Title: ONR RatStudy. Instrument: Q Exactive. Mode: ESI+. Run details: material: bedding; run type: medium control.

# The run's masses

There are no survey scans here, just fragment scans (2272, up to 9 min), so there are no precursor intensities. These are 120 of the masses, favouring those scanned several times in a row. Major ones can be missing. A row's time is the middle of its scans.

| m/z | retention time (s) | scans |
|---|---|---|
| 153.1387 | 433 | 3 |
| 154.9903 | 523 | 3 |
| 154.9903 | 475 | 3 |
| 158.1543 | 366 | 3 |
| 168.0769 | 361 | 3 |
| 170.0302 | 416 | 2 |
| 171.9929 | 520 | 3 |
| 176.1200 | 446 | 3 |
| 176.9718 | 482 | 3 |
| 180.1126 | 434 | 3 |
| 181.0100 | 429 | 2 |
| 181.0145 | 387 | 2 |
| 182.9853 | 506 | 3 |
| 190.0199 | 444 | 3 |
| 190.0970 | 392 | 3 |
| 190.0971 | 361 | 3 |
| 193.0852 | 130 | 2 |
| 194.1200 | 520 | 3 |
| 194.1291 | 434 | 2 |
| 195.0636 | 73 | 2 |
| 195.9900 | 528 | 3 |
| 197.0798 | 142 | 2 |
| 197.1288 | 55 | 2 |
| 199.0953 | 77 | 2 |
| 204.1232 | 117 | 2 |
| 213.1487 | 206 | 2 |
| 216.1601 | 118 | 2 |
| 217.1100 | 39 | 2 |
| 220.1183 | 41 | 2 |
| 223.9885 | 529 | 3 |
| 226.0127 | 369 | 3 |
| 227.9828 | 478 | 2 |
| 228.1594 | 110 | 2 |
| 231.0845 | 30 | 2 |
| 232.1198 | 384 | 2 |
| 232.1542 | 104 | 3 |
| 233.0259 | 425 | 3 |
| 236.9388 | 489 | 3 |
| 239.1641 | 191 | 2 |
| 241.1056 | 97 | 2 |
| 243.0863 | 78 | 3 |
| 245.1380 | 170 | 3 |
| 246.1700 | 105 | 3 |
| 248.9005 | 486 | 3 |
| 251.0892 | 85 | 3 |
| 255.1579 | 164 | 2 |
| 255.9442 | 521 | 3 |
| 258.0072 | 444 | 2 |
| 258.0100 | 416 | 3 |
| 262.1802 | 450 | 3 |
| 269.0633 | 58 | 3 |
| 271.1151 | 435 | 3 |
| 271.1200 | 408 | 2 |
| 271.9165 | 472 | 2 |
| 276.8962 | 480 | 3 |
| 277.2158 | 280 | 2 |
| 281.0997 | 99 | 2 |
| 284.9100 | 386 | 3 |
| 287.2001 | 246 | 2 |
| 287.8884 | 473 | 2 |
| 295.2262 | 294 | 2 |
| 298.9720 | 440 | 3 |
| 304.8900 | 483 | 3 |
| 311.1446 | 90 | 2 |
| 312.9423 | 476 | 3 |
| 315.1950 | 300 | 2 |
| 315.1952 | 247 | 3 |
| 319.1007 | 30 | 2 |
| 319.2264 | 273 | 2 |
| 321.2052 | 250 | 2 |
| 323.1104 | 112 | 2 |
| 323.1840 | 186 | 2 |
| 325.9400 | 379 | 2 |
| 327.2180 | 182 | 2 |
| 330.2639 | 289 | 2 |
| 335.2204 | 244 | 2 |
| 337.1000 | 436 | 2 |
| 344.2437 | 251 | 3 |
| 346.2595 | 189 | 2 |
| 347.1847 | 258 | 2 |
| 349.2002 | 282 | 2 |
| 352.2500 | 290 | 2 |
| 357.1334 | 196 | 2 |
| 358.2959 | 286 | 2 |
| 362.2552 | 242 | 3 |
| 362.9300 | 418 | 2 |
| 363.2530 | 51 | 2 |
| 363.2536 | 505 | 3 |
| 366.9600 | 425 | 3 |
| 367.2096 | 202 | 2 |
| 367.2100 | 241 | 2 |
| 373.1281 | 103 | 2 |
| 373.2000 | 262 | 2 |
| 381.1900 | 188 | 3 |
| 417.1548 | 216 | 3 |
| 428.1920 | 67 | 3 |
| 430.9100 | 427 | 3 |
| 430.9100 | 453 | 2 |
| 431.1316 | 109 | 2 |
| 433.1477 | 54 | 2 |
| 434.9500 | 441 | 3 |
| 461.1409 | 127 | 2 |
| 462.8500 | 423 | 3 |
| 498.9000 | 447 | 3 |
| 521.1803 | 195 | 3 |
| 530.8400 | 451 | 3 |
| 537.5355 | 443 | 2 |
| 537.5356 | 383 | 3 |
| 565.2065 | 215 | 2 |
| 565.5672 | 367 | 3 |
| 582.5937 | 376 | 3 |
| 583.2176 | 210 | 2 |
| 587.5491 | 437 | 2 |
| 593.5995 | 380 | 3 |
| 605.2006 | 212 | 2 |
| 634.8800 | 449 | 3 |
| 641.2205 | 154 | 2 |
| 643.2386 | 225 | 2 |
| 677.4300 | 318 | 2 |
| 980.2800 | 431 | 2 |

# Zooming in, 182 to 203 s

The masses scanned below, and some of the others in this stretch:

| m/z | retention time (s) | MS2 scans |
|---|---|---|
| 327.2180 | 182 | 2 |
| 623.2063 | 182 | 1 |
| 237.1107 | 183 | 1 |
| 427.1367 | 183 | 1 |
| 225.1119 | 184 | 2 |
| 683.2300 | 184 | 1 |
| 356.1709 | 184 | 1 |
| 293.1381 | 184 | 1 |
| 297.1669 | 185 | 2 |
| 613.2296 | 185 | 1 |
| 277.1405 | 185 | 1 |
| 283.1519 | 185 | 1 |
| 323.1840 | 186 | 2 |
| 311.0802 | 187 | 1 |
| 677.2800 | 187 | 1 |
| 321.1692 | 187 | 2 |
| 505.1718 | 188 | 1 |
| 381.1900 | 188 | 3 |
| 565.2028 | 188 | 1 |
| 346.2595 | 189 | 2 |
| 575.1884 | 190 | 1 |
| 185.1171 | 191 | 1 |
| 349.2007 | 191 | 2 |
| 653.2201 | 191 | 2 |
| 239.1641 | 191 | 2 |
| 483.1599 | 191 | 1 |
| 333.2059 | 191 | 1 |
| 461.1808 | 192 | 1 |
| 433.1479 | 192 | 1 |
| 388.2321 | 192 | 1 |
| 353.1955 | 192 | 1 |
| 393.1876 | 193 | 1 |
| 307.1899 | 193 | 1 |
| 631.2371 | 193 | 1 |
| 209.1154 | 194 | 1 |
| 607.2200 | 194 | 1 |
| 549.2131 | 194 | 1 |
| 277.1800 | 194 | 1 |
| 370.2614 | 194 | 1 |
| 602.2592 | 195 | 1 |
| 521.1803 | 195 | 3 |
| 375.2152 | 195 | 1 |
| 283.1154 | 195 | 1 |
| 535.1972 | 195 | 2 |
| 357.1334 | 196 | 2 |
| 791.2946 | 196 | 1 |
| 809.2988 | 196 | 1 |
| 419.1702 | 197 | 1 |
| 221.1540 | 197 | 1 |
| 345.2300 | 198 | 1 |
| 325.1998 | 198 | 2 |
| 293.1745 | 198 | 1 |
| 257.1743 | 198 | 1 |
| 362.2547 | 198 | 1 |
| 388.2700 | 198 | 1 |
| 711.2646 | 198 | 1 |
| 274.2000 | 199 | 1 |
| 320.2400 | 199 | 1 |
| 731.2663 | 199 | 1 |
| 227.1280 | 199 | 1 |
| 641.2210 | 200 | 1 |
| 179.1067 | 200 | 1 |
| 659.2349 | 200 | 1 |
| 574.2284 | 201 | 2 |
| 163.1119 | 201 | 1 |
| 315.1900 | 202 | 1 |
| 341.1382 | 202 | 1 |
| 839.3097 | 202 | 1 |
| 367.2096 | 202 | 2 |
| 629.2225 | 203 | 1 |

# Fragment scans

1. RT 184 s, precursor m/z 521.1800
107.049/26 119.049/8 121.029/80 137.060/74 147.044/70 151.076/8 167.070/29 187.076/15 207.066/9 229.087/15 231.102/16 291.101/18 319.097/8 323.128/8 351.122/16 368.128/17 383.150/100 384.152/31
The ion is C29H29O9+. Confidence 0.95.
Peak formulas, by exact mass: m/z 107.049 C7H7O+; m/z 119.049 C8H7O+; m/z 121.029 C7H5O2+; m/z 137.060 C8H9O2+; m/z 147.044 C9H7O2+; m/z 151.076 C9H11O2+; m/z 167.070 C9H11O3+; m/z 187.076 C12H11O2+; m/z 207.066 C11H11O4+; m/z 229.087 C14H13O3+; m/z 231.102 C14H15O3+; m/z 291.101 C19H15O3+; m/z 319.097 C20H15O4+; m/z 323.128 C20H19O4+ loss of C9H10O5; m/z 351.122 C21H19O5+ loss of C8H10O4; m/z 368.128 C21H20O6+•; m/z 383.150 C22H23O6+ loss of C7H6O3

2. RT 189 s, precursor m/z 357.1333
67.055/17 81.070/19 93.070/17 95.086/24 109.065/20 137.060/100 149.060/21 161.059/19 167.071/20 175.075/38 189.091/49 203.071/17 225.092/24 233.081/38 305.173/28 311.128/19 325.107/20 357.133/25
Tentative composition C20H21O6+. Confidence 0.86.
Candidates, with the chance of each: Nortrachelogenin, COc1cc(CC2COC(=O)C2(O)Cc2ccc(O)c(OC)c2)ccc1O as [M+H-H2O]+ 0.07; 3,4-bis[(4-hydroxy-3-methoxyphenyl)methyl]-2H-furan-5-one, COc1cc(CC2=C(Cc3ccc(O)c(OC)c3)C(=O)OC2)ccc1O as [M+H]+ 0.05; none of these 0.88
Peak formulas, by exact mass: m/z 67.055 C5H7+; m/z 81.070 C6H9+; m/z 93.070 C7H9+; m/z 95.086 C7H11+; m/z 109.065 C7H9O+; m/z 137.060 C8H9O2+; m/z 149.060 C9H9O2+; m/z 161.059 C10H9O2+ loss of C10H12O4; m/z 167.071 C9H11O3+ loss of C11H10O3; m/z 175.075 C11H11O2+ loss of C9H10O4; m/z 189.091 C12H13O2+ loss of C8H8O4; m/z 203.071 C12H11O3+ loss of C8H10O3; m/z 225.092 C15H13O2+ loss of C5H8O4; m/z 233.081 C13H13O4+ loss of C7H8O2; m/z 311.128 C19H19O4+ loss of CH2O2; m/z 325.107 C19H17O5+ loss of CH4O; m/z 357.133 C20H21O6+ precursor

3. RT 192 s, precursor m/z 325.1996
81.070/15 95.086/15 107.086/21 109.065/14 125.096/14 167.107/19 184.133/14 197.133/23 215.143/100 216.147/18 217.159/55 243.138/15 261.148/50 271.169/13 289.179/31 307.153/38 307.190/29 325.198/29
Precursor loses H2O to 307.190, 2 H2O to 289.179, 3 H2O to 271.169. Candidate ion formulas, none certain: C18H29O5+ 0.81. If C18H29O5+: assigned product ions: 307.190 C18H27O4+, 289.179 C18H25O3+, 271.169 C18H23O2+, 261.148 C16H21O3+, 243.138 C16H19O2+, 217.159 C15H21O+, 215.143 C15H19O+, 197.133 C15H17+, 167.107 C10H15O2+, 125.096 C8H13O+, 109.065 C7H9O+, 107.086 C8H11+, 95.086 C7H11+, 81.070 C6H9+. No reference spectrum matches.

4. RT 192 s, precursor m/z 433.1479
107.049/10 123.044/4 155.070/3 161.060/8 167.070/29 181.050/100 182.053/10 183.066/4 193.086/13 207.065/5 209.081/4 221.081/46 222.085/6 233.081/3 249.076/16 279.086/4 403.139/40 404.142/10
Likely formula C22H24O9 ([M+H]+, ion C22H25O9+). Confidence 0.85.
Candidates for C22H24O9 [M+H]+, with the chance of each: C=C(C(=O)c1cc(OC)c(O)c(OC)c1)C(CO)C(=O)c1cc(OC)c(O)c(OC)c1 0.18; COc1cc(C2OC(=O)C3C(c4cc(OC)c(O)c(OC)c4)OCC23)cc(OC)c1O (in silico) 0.09; none of these 0.73
Peak formulas, by exact mass: m/z 107.049 C7H7O+; m/z 123.044 C7H7O2+; m/z 161.060 C10H9O2+; m/z 167.070 C9H11O3+; m/z 181.050 C9H9O4+; m/z 193.086 C11H13O3+; m/z 207.065 C11H11O4+; m/z 221.081 C12H13O4+; m/z 249.076 C13H13O5+ loss of C9H12O4; m/z 403.139 C21H23O8+ loss of CH2O

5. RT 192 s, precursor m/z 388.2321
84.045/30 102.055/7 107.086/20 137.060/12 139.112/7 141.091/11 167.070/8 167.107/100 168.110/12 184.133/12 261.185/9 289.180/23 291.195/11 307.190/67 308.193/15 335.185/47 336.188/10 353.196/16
The ion is C19H34NO7+. Confidence 0.98.
Peak formulas, by exact mass: m/z 107.086 C8H11+; m/z 137.060 C8H9O2+; m/z 139.112 C9H15O+; m/z 141.091 C8H13O2+; m/z 167.070 C9H11O3+; m/z 167.107 C10H15O2+; m/z 184.133 C10H18NO2+; m/z 261.185 C17H25O2+; m/z 289.180 C18H25O3+; m/z 291.195 C18H27O3+; m/z 307.190 C18H27O4+; m/z 335.185 C19H27O5+ loss of 2 H2O + NH3; m/z 353.196 C19H29O6+ loss of H2O + NH3

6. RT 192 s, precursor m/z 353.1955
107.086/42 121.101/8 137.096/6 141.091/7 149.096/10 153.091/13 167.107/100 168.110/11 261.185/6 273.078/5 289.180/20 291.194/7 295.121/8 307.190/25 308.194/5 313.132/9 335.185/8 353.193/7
Likely formula C19H28O6 ([M+H]+, ion C19H29O6+). Confidence 0.73.
Peak formulas, by exact mass: m/z 107.086 C8H11+; m/z 121.101 C9H13+; m/z 137.096 C9H13O+; m/z 141.091 C8H13O2+; m/z 149.096 C10H13O+; m/z 153.091 C9H13O2+; m/z 167.107 C10H15O2+ loss of C9H14O4; m/z 261.185 C17H25O2+ loss of C2H4O4; m/z 289.180 C18H25O3+ loss of CH2O2 + H2O; m/z 291.194 C18H27O3+ loss of CH2O3; m/z 307.190 C18H27O4+ loss of CH2O2; m/z 335.185 C19H27O5+ loss of H2O; m/z 353.193 C19H29O6+ precursor

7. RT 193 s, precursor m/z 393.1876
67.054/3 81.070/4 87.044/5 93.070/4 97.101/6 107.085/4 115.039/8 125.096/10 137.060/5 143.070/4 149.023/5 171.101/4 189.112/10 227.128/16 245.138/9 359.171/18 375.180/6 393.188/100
Likely formula C19H30O7 ([M+Na]+, ion C19H30NaO7+). Another ion of the same compound would help confirm this. Confidence 0.89.
Peak formulas, by exact mass: m/z 67.054 C5H7+; m/z 81.070 C6H9+; m/z 87.044 C4H7O2+; m/z 93.070 C7H9+; m/z 97.101 C7H13+; m/z 107.085 C8H11+; m/z 115.039 C5H7O3+; m/z 125.096 C8H13O+; m/z 137.060 C8H9O2+; m/z 143.070 C7H11O3+; m/z 149.023 C8H5O3+; m/z 171.101 C9H15O3+; m/z 189.112 C9H17O4+; m/z 227.128 C12H19O4+ loss of C7H11NaO3; m/z 245.138 C12H21O5+ loss of C7H9NaO2; m/z 375.180 C19H28NaO6+ loss of H2O; m/z 393.188 C19H30NaO7+ precursor

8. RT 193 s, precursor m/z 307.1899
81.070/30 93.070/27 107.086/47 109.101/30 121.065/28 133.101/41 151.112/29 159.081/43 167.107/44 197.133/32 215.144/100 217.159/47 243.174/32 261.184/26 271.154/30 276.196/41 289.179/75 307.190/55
The ion is C18H27O4+. Confidence 1.00.
Peak formulas, by exact mass: m/z 81.070 C6H9+; m/z 93.070 C7H9+; m/z 107.086 C8H11+; m/z 109.101 C8H13+ loss of C10H14O4; m/z 121.065 C8H9O+ loss of C10H18O3; m/z 133.101 C10H13+ loss of C8H14O4; m/z 151.112 C10H15O+ loss of C8H12O3; m/z 159.081 C11H11O+ loss of C7H16O3; m/z 167.107 C10H15O2+ loss of C8H12O2; m/z 197.133 C15H17+; m/z 215.144 C15H19O+ loss of C3H8O3; m/z 217.159 C15H21O+ loss of C3H6O3; m/z 243.174 C17H23O+ loss of CH2O2 + H2O; m/z 261.184 C17H25O2+ loss of CH2O2; m/z 289.179 C18H25O3+ loss of H2O; m/z 307.190 C18H27O4+ precursor

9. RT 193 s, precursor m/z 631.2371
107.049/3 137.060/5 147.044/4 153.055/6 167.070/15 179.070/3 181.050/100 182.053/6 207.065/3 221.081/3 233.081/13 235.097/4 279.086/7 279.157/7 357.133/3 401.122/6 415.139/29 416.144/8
[M+H]+ of C32H38O13; a weak lead is COc1cc(C(O)C(CO)Oc2c(OC)cc(C3OCC(C(=O)c4cc(OC)c(O)c(OC)c4)C3CO)cc2OC)ccc1O or something close to it. Confidence 0.50. Class: Furanoid lignans.
Candidates for C32H38O13 [M+H]+, with the chance of each: COc1cc(C(O)C(CO)Oc2c(OC)cc(C3OCC(C(=O)c4cc(OC)c(O)c(OC)c4)C3CO)cc2OC)ccc1O 0.25; none of these 0.75
Peak formulas, by exact mass: m/z 137.060 C8H9O2+; m/z 147.044 C9H7O2+; m/z 153.055 C8H9O3+; m/z 167.070 C9H11O3+; m/z 181.050 C9H9O4+; m/z 233.081 C13H13O4+; m/z 235.097 C13H15O4+; m/z 279.086 C14H15O6+; m/z 401.122 C21H21O8+; m/z 415.139 C22H23O8+

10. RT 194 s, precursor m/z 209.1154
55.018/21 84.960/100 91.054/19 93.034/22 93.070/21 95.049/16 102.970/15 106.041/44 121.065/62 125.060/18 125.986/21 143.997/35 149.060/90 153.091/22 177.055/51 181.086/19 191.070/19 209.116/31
Tentative composition C10H18NaO3+. This spectrum alone may not be enough to confirm it.

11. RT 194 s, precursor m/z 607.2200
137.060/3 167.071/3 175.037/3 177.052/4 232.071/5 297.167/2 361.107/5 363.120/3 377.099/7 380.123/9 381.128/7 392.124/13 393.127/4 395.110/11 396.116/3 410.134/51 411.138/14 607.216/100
Likely formula C31H36O11 ([M+Na]+, ion C31H36NaO11+). Confidence 0.95. Class: 2-arylbenzofuran flavonoids.
Candidates for C31H36O11 [M+Na]+, with the chance of each: buddlenol B, COc1cc(C(O)C(CO)Oc2c(OC)cc(C3Oc4c(OC)cc(C=CCO)cc4C3CO)cc2OC)ccc1O 0.47; none of these 0.53
Peak formulas, by exact mass: m/z 137.060 C8H9O2+; m/z 167.071 C9H11O3+; m/z 175.037 C8H8NaO3+; m/z 177.052 C8H10NaO3+; m/z 297.167 C14H26NaO5+; m/z 363.120 C20H20NaO5+; m/z 377.099 C20H18NaO6+; m/z 380.123 C20H21NaO6+•; m/z 607.216 C31H36NaO11+ precursor

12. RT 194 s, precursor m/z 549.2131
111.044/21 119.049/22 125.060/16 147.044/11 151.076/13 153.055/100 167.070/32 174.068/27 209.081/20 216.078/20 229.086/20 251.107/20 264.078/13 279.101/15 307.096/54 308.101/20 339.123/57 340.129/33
Tentative composition C31H33O9+. Confidence 0.74.
Peak formulas, by exact mass: m/z 111.044 C6H7O2+; m/z 119.049 C8H7O+; m/z 125.060 C7H9O2+; m/z 147.044 C9H7O2+; m/z 151.076 C9H11O2+; m/z 153.055 C8H9O3+; m/z 167.070 C9H11O3+; m/z 174.068 C11H10O2+•; m/z 209.081 C11H13O4+; m/z 216.078 C13H12O3+•; m/z 229.086 C14H13O3+; m/z 251.107 C17H15O2+; m/z 264.078 C17H12O3+•; m/z 279.101 C18H15O3+; m/z 307.096 C19H15O4+; m/z 339.123 C20H19O5+; m/z 340.129 C20H20O5+•

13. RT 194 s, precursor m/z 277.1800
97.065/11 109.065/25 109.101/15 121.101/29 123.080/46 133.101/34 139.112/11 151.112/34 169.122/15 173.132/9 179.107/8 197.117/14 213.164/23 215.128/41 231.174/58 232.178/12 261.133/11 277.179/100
[M+H]+ of C17H24O3; best candidate, uncertain: 13-Keto-8(14)-Podocarpen-18-oic acid, CC1(C(=O)O)CCCC2(C)C3CCC(=O)C=C3CCC12. Confidence 0.64.
Candidates for C17H24O3 [M+H]+, with the chance of each: 13-Keto-8(14)-Podocarpen-18-oic acid, CC1(C(=O)O)CCCC2(C)C3CCC(=O)C=C3CCC12 0.64; CC1(C(=O)O)CCC2C(CCC3=CC(=O)CCC32C)C1 0.05; none of these 0.31
Peak formulas, by exact mass: m/z 97.065 C6H9O+ loss of C11H16O2; m/z 109.065 C7H9O+ loss of C10H16O2; m/z 109.101 C8H13+ loss of C9H12O3; m/z 121.101 C9H13+ loss of C8H12O3; m/z 123.080 C8H11O+ loss of C9H14O2; m/z 133.101 C10H13+ loss of C7H12O3; m/z 139.112 C9H15O+ loss of C8H10O2; m/z 151.112 C10H15O+ loss of C7H10O2; m/z 169.122 C10H17O2+ loss of C7H8O; m/z 173.132 C13H17+ loss of C4H8O3; m/z 179.107 C11H15O2+ loss of C6H10O; m/z 197.117 C11H17O3+ loss of C6H8; m/z 213.164 C16H21+ loss of CH2O2 + H2O; m/z 231.174 C16H23O+ loss of CH2O2; m/z 277.179 C17H25O3+ precursor

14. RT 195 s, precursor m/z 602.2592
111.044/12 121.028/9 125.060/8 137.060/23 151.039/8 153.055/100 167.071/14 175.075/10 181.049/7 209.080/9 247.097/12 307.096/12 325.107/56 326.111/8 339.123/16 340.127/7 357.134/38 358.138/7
Likely formula C31H36O11 ([M+NH4]+, ion C31H40NO11+). Confidence 0.99.
Candidates for C31H36O11 [M+NH4]+, with the chance of each: buddlenol B, COc1cc(C(O)C(CO)Oc2c(OC)cc(C3Oc4c(OC)cc(C=CCO)cc4C3CO)cc2OC)ccc1O 0.19; COC1=CC2(C=C(OC)C1=O)C(CO)C(c1ccc(O)c(OC)c1)OC2C(CO)Oc1ccc(C=CCO)cc1OC 0.04; Hedyotol C, COc1cc(C(O)C(CO)Oc2c(OC)cc(C3OCC4C(c5ccc(O)c(OC)c5)OCC34)cc2OC)ccc1O 0.04; none of these 0.73
Peak formulas, by exact mass: m/z 111.044 C6H7O2+; m/z 121.028 C7H5O2+; m/z 125.060 C7H9O2+; m/z 137.060 C8H9O2+; m/z 151.039 C8H7O3+; m/z 153.055 C8H9O3+; m/z 167.071 C9H11O3+; m/z 175.075 C11H11O2+; m/z 181.049 C9H9O4+; m/z 209.080 C11H13O4+; m/z 247.097 C14H15O4+; m/z 307.096 C19H15O4+; m/z 325.107 C19H17O5+; m/z 339.123 C20H19O5+; m/z 357.134 C20H21O6+

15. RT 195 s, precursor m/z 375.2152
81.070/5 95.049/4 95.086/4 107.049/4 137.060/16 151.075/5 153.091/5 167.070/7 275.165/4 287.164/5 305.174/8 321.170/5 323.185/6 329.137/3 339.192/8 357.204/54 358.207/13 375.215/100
Tentative composition C20H32NaO5+. Confidence 0.78.
Peak formulas, by exact mass: m/z 81.070 C6H9+; m/z 95.049 C6H7O+; m/z 95.086 C7H11+; m/z 107.049 C7H7O+; m/z 137.060 C8H9O2+; m/z 151.075 C9H11O2+; m/z 153.091 C9H13O2+; m/z 167.070 C9H11O3+; m/z 275.165 C17H23O3+; m/z 287.164 C18H23O3+; m/z 357.204 C20H30NaO4+ loss of H2O; m/z 375.215 C20H32NaO5+ precursor

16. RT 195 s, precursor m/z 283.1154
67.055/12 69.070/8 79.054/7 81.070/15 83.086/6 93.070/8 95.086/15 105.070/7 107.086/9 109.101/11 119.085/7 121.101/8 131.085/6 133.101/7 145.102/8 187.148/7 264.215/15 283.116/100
Tentative composition C12H20NaO6+. Confidence 0.68.
Peak formulas, by exact mass: m/z 67.055 C5H7+; m/z 69.070 C5H9+; m/z 79.054 C6H7+; m/z 81.070 C6H9+; m/z 83.086 C6H11+; m/z 93.070 C7H9+ loss of C5H11NaO6; m/z 95.086 C7H11+ loss of C5H9NaO6; m/z 105.070 C8H9+; m/z 107.086 C8H11+ loss of C4H9NaO6; m/z 109.101 C8H13+ loss of C4H7NaO6; m/z 119.085 C9H11+; m/z 121.101 C9H13+ loss of C3H7NaO6; m/z 131.085 C10H11+; m/z 133.101 C10H13+; m/z 145.102 C11H13+; m/z 283.116 C12H20NaO6+ precursor

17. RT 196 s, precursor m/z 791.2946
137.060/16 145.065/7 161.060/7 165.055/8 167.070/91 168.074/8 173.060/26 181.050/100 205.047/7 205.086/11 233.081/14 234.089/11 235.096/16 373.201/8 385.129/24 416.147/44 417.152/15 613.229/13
Tentative composition C42H47O15+. Confidence 0.74.
Peak formulas, by exact mass: m/z 137.060 C8H9O2+; m/z 145.065 C10H9O+; m/z 161.060 C10H9O2+; m/z 165.055 C9H9O3+; m/z 167.070 C9H11O3+; m/z 173.060 C11H9O2+; m/z 181.050 C9H9O4+; m/z 205.086 C12H13O3+; m/z 233.081 C13H13O4+; m/z 234.089 C13H14O4+•; m/z 235.096 C13H15O4+; m/z 373.201 C22H29O5+; m/z 385.129 C21H21O7+; m/z 416.147 C22H24O8+•; m/z 613.229 C32H37O12+ loss of C10H10O3

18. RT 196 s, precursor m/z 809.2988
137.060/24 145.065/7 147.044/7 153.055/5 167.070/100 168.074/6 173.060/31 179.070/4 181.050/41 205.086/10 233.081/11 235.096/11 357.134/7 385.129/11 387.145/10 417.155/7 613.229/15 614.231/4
Likely formula C42H48O16 ([M+H]+, ion C42H49O16+). Confidence 0.94.
Peak formulas, by exact mass: m/z 137.060 C8H9O2+; m/z 145.065 C10H9O+; m/z 147.044 C9H7O2+; m/z 153.055 C8H9O3+; m/z 167.070 C9H11O3+; m/z 173.060 C11H9O2+; m/z 181.050 C9H9O4+; m/z 205.086 C12H13O3+; m/z 233.081 C13H13O4+; m/z 235.096 C13H15O4+; m/z 357.134 C20H21O6+; m/z 385.129 C21H21O7+; m/z 387.145 C21H23O7+; m/z 417.155 C22H25O8+; m/z 613.229 C32H37O12+ loss of C10H12O4

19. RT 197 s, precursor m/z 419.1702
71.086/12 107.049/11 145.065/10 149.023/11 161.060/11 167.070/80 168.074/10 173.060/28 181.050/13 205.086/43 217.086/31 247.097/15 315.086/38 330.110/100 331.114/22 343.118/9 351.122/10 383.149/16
[M+H]+ of C22H26O8. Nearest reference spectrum syringaresinol, COc1cc(C2OCC3C(c4cc(OC)c(O)c(OC)c4)OCC23)cc(OC)c1O; the fit is partial, so an isomer is as likely. (Furanoid lignans).
Peak formulas, by exact mass: m/z 107.049 C7H7O+; m/z 145.065 C10H9O+; m/z 149.023 C8H5O3+; m/z 167.070 C9H11O3+; m/z 173.060 C11H9O2+; m/z 181.050 C9H9O4+; m/z 205.086 C12H13O3+; m/z 217.086 C13H13O3+; m/z 247.097 C14H15O4+ loss of C8H12O4; m/z 315.086 C17H15O6+ loss of C5H12O2; m/z 330.110 C18H18O6+•; m/z 343.118 C19H19O6+ loss of C3H8O2; m/z 351.122 C21H19O5+

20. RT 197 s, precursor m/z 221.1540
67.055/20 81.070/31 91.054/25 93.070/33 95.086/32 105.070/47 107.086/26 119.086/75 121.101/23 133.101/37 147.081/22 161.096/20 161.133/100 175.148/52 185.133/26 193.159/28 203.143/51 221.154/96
The ion is C14H21O2+. Confidence 1.00.
Peak formulas, by exact mass: m/z 67.055 C5H7+ loss of C9H14O2; m/z 81.070 C6H9+ loss of C8H12O2; m/z 91.054 C7H7+ loss of C7H14O2; m/z 93.070 C7H9+ loss of C7H12O2; m/z 95.086 C7H11+ loss of C7H10O2; m/z 105.070 C8H9+ loss of C6H12O2; m/z 107.086 C8H11+ loss of C6H10O2; m/z 119.086 C9H11+ loss of C5H10O2; m/z 121.101 C9H13+ loss of C5H8O2; m/z 133.101 C10H13+ loss of C4H8O2; m/z 147.081 C10H11O+ loss of C4H10O; m/z 161.096 C11H13O+ loss of C3H8O; m/z 161.133 C12H17+ loss of C2H4O2; m/z 175.148 C13H19+ loss of CH2O2; m/z 185.133 C14H17+ loss of 2 H2O; m/z 193.159 C13H21O+ loss of CO; m/z 203.143 C14H19O+ loss of H2O; m/z 221.154 C14H21O2+ precursor

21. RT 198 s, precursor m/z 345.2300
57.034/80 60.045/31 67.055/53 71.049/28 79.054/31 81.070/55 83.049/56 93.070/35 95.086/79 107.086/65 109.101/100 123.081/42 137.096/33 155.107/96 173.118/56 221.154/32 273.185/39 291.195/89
Possibly a dimer of the ion at 173.118. Small ions: 109.101 C8H13+, 107.086 C8H11+, 95.086 C7H11+, 93.070 C7H9+, 81.070 C6H9+, 79.054 C6H7+, 71.049 C4H7O+, 67.055 C5H7+, 60.045 C2H6NO+, 57.034 C3H5O+. Formula: undetermined. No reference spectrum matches.

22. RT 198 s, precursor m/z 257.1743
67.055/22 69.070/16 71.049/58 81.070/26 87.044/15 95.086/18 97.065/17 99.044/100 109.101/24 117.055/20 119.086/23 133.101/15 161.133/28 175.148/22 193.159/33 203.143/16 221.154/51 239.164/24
The ion is C14H25O4+. Confidence 0.99.
Peak formulas, by exact mass: m/z 67.055 C5H7+ loss of C9H18O4; m/z 69.070 C5H9+ loss of C9H16O4; m/z 71.049 C4H7O+ loss of C10H18O3; m/z 81.070 C6H9+ loss of C8H16O4; m/z 87.044 C4H7O2+ loss of C10H18O2; m/z 95.086 C7H11+ loss of C7H14O4; m/z 97.065 C6H9O+ loss of C8H16O3; m/z 99.044 C5H7O2+ loss of C9H18O2; m/z 109.101 C8H13+ loss of C6H12O4; m/z 117.055 C5H9O3+ loss of C9H16O; m/z 119.086 C9H11+; m/z 133.101 C10H13+; m/z 161.133 C12H17+; m/z 175.148 C13H19+; m/z 193.159 C13H21O+ loss of CH2O2 + H2O; m/z 203.143 C14H19O+ loss of 3 H2O; m/z 221.154 C14H21O2+ loss of 2 H2O; m/z 239.164 C14H23O3+ loss of H2O

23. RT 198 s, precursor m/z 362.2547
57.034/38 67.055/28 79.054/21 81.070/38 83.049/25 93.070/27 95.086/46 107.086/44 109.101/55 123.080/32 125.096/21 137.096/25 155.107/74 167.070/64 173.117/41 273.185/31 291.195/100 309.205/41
Likely formula C18H32O6 ([M+NH4]+, ion C18H36NO6+). Confidence 0.98.
Peak formulas, by exact mass: m/z 57.034 C3H5O+; m/z 67.055 C5H7+; m/z 79.054 C6H7+; m/z 81.070 C6H9+; m/z 83.049 C5H7O+; m/z 93.070 C7H9+; m/z 95.086 C7H11+; m/z 107.086 C8H11+; m/z 109.101 C8H13+; m/z 123.080 C8H11O+; m/z 125.096 C8H13O+; m/z 137.096 C9H13O+; m/z 155.107 C9H15O2+; m/z 167.070 C9H11O3+; m/z 173.117 C9H17O3+ loss of C9H19NO3; m/z 273.185 C18H25O2+; m/z 291.195 C18H27O3+; m/z 309.205 C18H29O4+ loss of 2 H2O + NH3

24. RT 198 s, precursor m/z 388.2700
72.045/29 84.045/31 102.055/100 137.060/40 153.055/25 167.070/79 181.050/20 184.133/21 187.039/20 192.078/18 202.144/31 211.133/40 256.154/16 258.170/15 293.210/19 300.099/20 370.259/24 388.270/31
Tentative composition C20H38NO6+. Confidence 0.73.
Peak formulas, by exact mass: m/z 72.045 C3H6NO+; m/z 84.045 C4H6NO+; m/z 102.055 C4H8NO2+; m/z 137.060 C8H9O2+; m/z 153.055 C8H9O3+; m/z 167.070 C9H11O3+; m/z 181.050 C9H9O4+; m/z 184.133 C10H18NO2+; m/z 192.078 C11H12O3+•; m/z 202.144 C10H20NO3+ loss of C10H18O3; m/z 211.133 C12H19O3+ loss of C8H19NO3; m/z 256.154 C13H22NO4+ loss of C7H16O2; m/z 258.170 C13H24NO4+ loss of C7H14O2; m/z 293.210 C18H29O3+; m/z 370.259 C20H36NO5+ loss of H2O; m/z 388.270 C20H38NO6+ precursor

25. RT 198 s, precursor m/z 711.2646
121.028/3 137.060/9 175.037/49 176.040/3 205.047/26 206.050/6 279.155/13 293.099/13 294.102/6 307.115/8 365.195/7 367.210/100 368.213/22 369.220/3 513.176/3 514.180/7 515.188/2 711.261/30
Likely formula C35H44O14 ([M+Na]+, ion C35H44NaO14+). A better scan would help confirm this. Confidence 0.82.
Peak formulas, by exact mass: m/z 137.060 C8H9O2+; m/z 175.037 C8H8NaO3+; m/z 205.047 C9H10NaO4+; m/z 279.155 C14H24NaO4+; m/z 293.099 C13H18NaO6+; m/z 307.115 C14H20NaO6+; m/z 711.261 C35H44NaO14+ precursor

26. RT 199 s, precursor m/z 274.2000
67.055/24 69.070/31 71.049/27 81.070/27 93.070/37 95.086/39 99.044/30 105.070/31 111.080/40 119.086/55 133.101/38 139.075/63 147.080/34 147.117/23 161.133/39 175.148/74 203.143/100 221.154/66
Likely formula C14H24O4 ([M+NH4]+, ion C14H28NO4+). Confidence 0.98.
Peak formulas, by exact mass: m/z 67.055 C5H7+; m/z 69.070 C5H9+; m/z 71.049 C4H7O+; m/z 81.070 C6H9+ loss of C8H19NO4; m/z 93.070 C7H9+; m/z 95.086 C7H11+ loss of C7H17NO4; m/z 99.044 C5H7O2+ loss of C9H21NO2; m/z 105.070 C8H9+; m/z 111.080 C7H11O+ loss of C7H17NO3; m/z 119.086 C9H11+; m/z 133.101 C10H13+; m/z 139.075 C8H11O2+; m/z 147.080 C10H11O+; m/z 147.117 C11H15+; m/z 161.133 C12H17+; m/z 175.148 C13H19+; m/z 203.143 C14H19O+; m/z 221.154 C14H21O2+ loss of 2 H2O + NH3

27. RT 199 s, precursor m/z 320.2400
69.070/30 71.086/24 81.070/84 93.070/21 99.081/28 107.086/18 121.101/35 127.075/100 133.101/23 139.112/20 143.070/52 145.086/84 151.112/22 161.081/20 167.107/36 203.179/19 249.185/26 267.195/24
A weak lead: FA 16:1;O3, C16H30O5, [M+NH4]+. Confidence 0.78.
Peak formulas, by exact mass: m/z 69.070 C5H9+; m/z 71.086 C5H11+; m/z 81.070 C6H9+; m/z 93.070 C7H9+; m/z 99.081 C6H11O+; m/z 107.086 C8H11+; m/z 121.101 C9H13+; m/z 127.075 C7H11O2+; m/z 133.101 C10H13+; m/z 139.112 C9H15O+; m/z 143.070 C7H11O3+; m/z 145.086 C7H13O3+ loss of C9H21NO2; m/z 151.112 C10H15O+; m/z 161.081 C7H13O4+ loss of C9H21NO; m/z 167.107 C10H15O2+; m/z 203.179 C15H23+; m/z 249.185 C16H25O2+; m/z 267.195 C16H27O3+ loss of 2 H2O + NH3

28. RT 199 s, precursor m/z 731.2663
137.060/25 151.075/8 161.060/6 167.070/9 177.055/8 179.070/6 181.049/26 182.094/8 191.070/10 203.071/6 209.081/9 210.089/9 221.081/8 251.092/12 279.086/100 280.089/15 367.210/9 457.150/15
Candidate ion formulas, none certain: C40H43O13+ 0.09. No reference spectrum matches.

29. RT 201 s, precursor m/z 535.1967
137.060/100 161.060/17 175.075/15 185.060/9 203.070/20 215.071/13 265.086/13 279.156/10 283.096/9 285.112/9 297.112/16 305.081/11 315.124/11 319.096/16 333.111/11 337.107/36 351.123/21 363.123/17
Likely formula C30H30O9 ([M+H]+, ion C30H31O9+). Confidence 0.83.
Candidates for C30H30O9 [M+H]+, with the chance of each: COc1cc(C2Oc3c(OC)cc(C4Oc5c(OC)cc(C=CC=O)cc5C4CO)cc3C2CO)ccc1O 0.43; none of these 0.57
Peak formulas, by exact mass: m/z 137.060 C8H9O2+; m/z 161.060 C10H9O2+; m/z 175.075 C11H11O2+; m/z 185.060 C12H9O2+; m/z 203.070 C12H11O3+; m/z 215.071 C13H11O3+; m/z 265.086 C17H13O3+; m/z 283.096 C17H15O4+; m/z 285.112 C17H17O4+; m/z 297.112 C18H17O4+; m/z 305.081 C19H13O4+; m/z 315.124 C18H19O5+; m/z 319.096 C20H15O4+; m/z 333.111 C21H17O4+; m/z 337.107 C20H17O5+ loss of C10H14O4; m/z 351.123 C21H19O5+ loss of C9H12O4; m/z 363.123 C22H19O5+ loss of C8H12O4

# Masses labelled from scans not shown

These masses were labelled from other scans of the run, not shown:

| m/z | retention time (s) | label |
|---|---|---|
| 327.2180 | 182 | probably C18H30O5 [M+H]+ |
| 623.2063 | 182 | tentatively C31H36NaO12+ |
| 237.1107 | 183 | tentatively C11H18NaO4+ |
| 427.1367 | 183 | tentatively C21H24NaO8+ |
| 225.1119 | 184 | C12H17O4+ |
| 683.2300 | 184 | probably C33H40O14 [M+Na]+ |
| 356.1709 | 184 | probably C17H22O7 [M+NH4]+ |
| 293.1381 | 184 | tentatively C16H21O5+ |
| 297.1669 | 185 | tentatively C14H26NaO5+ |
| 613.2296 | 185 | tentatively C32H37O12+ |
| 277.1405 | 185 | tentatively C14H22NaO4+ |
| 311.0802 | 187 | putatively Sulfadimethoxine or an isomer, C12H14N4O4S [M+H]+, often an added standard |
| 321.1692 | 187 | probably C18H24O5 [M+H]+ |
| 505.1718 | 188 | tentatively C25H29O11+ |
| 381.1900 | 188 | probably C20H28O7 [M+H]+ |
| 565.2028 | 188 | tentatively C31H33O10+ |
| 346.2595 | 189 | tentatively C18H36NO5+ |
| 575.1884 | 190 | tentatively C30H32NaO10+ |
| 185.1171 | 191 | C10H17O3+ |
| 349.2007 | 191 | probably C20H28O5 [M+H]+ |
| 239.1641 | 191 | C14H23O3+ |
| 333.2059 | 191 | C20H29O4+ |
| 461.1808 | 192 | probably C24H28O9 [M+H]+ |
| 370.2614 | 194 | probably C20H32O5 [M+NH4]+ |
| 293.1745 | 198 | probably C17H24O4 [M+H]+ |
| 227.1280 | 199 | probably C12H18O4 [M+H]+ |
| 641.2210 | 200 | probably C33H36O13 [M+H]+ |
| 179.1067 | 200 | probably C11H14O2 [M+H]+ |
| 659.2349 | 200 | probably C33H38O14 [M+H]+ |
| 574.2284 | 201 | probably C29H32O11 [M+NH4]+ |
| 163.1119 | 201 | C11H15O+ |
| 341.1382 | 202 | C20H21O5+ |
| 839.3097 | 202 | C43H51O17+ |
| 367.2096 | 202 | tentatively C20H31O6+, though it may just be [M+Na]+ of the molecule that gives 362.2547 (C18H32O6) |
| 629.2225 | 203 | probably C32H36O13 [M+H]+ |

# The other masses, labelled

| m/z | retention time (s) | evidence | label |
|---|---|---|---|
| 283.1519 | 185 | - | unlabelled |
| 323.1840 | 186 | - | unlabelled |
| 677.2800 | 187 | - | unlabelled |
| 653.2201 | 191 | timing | probably [M+Na]+ of the molecule that gives 631.2371 (C32H38O13) |
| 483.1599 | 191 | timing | probably [M+Na]+ of the molecule that gives 461.1808 (C24H28O9) |
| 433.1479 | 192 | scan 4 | probably C22H24O9 [M+H]+ |
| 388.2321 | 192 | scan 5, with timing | probably [M+NH4]+ of the molecule that gives 393.1876 (C19H30O7) |
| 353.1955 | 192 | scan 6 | probably C19H28O6 [M+H]+ |
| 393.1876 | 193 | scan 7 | probably C19H30O7 [M+Na]+ |
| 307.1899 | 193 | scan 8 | C18H27O4+ |
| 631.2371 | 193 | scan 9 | tentatively COc1cc(C(O)C(CO)Oc2c(OC)cc(C3OCC(C(=O)c4cc(OC)c(O)c(OC)c4)C3CO)cc2OC)ccc1O or an isomer, C32H38O13 [M+H]+ |
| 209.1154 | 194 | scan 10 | tentatively C10H18NaO3+ |
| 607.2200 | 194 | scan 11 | probably C31H36O11 [M+Na]+ |
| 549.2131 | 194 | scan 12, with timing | probably [M+H-2H2O]+ of the molecule that gives 602.2592 (C31H36O11) |
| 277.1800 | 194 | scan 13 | tentatively 13-Keto-8(14)-Podocarpen-18-oic acid, C17H24O3 [M+H]+ |
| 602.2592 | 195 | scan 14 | probably C31H36O11 [M+NH4]+ |
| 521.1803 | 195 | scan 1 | C29H29O9+ |
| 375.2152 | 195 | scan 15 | tentatively C20H32NaO5+ |
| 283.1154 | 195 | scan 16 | tentatively C12H20NaO6+ |
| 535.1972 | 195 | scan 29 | probably C30H30O9 [M+H]+ |
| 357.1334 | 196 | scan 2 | tentatively C20H21O6+ |
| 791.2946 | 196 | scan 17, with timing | probably [M+H-H2O]+ of the molecule that gives 809.2988 (C42H48O16) |
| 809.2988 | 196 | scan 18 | probably C42H48O16 [M+H]+ |
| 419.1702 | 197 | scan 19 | tentatively syringaresinol or an isomer, C22H26O8 [M+H]+ |
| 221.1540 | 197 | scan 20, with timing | probably [M+H-2H2O]+ of the molecule that gives 274.2000 (C14H24O4) |
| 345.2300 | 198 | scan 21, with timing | probably [M+H]+ of the molecule that gives 362.2547 (C18H32O6) |
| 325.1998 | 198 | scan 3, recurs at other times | unlabelled (perhaps background, or a peak's tail) |
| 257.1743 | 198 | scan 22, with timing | probably [M+H]+ of the molecule that gives 274.2000 (C14H24O4) |
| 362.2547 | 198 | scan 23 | probably C18H32O6 [M+NH4]+ |
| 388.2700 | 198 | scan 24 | tentatively C20H38NO6+ |
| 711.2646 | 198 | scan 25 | probably C35H44O14 [M+Na]+ |
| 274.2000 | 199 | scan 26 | probably C14H24O4 [M+NH4]+ |
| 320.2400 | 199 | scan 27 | tentatively FA 16:1;O3, C16H30O5 [M+NH4]+ |
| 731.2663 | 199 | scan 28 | unlabelled |
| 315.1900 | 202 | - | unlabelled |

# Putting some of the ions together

- At 192 s, 2 masses probably come from one molecule, C24H28O9: 461.1808 [M+H]+ and 483.1599 [M+Na]+.
- At 193 s, 2 masses probably come from one molecule, C19H30O7: 393.1876 [M+Na]+ and 388.2321 [M+NH4]+.
- At 193 s, 2 masses probably come from one molecule, tentatively COc1cc(C(O)C(CO)Oc2c(OC)cc(C3OCC(C(=O)c4cc(OC)c(O)c(OC)c4)C3CO)cc2OC)ccc1O or an isomer (C32H38O13): 631.2371 [M+H]+ and 653.2201 [M+Na]+.
- At 195 s, 2 masses probably come from one molecule, C31H36O11: 602.2592 [M+NH4]+ and 549.2131 [M+H-2H2O]+.
- At 196 s, 2 masses probably come from one molecule, C42H48O16: 809.2988 [M+H]+ and 791.2946 [M+H-H2O]+.
- At 198 s, 2 masses probably come from one molecule, C18H32O6: 362.2547 [M+NH4]+ and 345.2300 [M+H]+.
- At 199 s, 3 masses probably come from one molecule, C14H24O4: 274.2000 [M+NH4]+, 257.1743 [M+H]+ and 221.1540 [M+H-2H2O]+.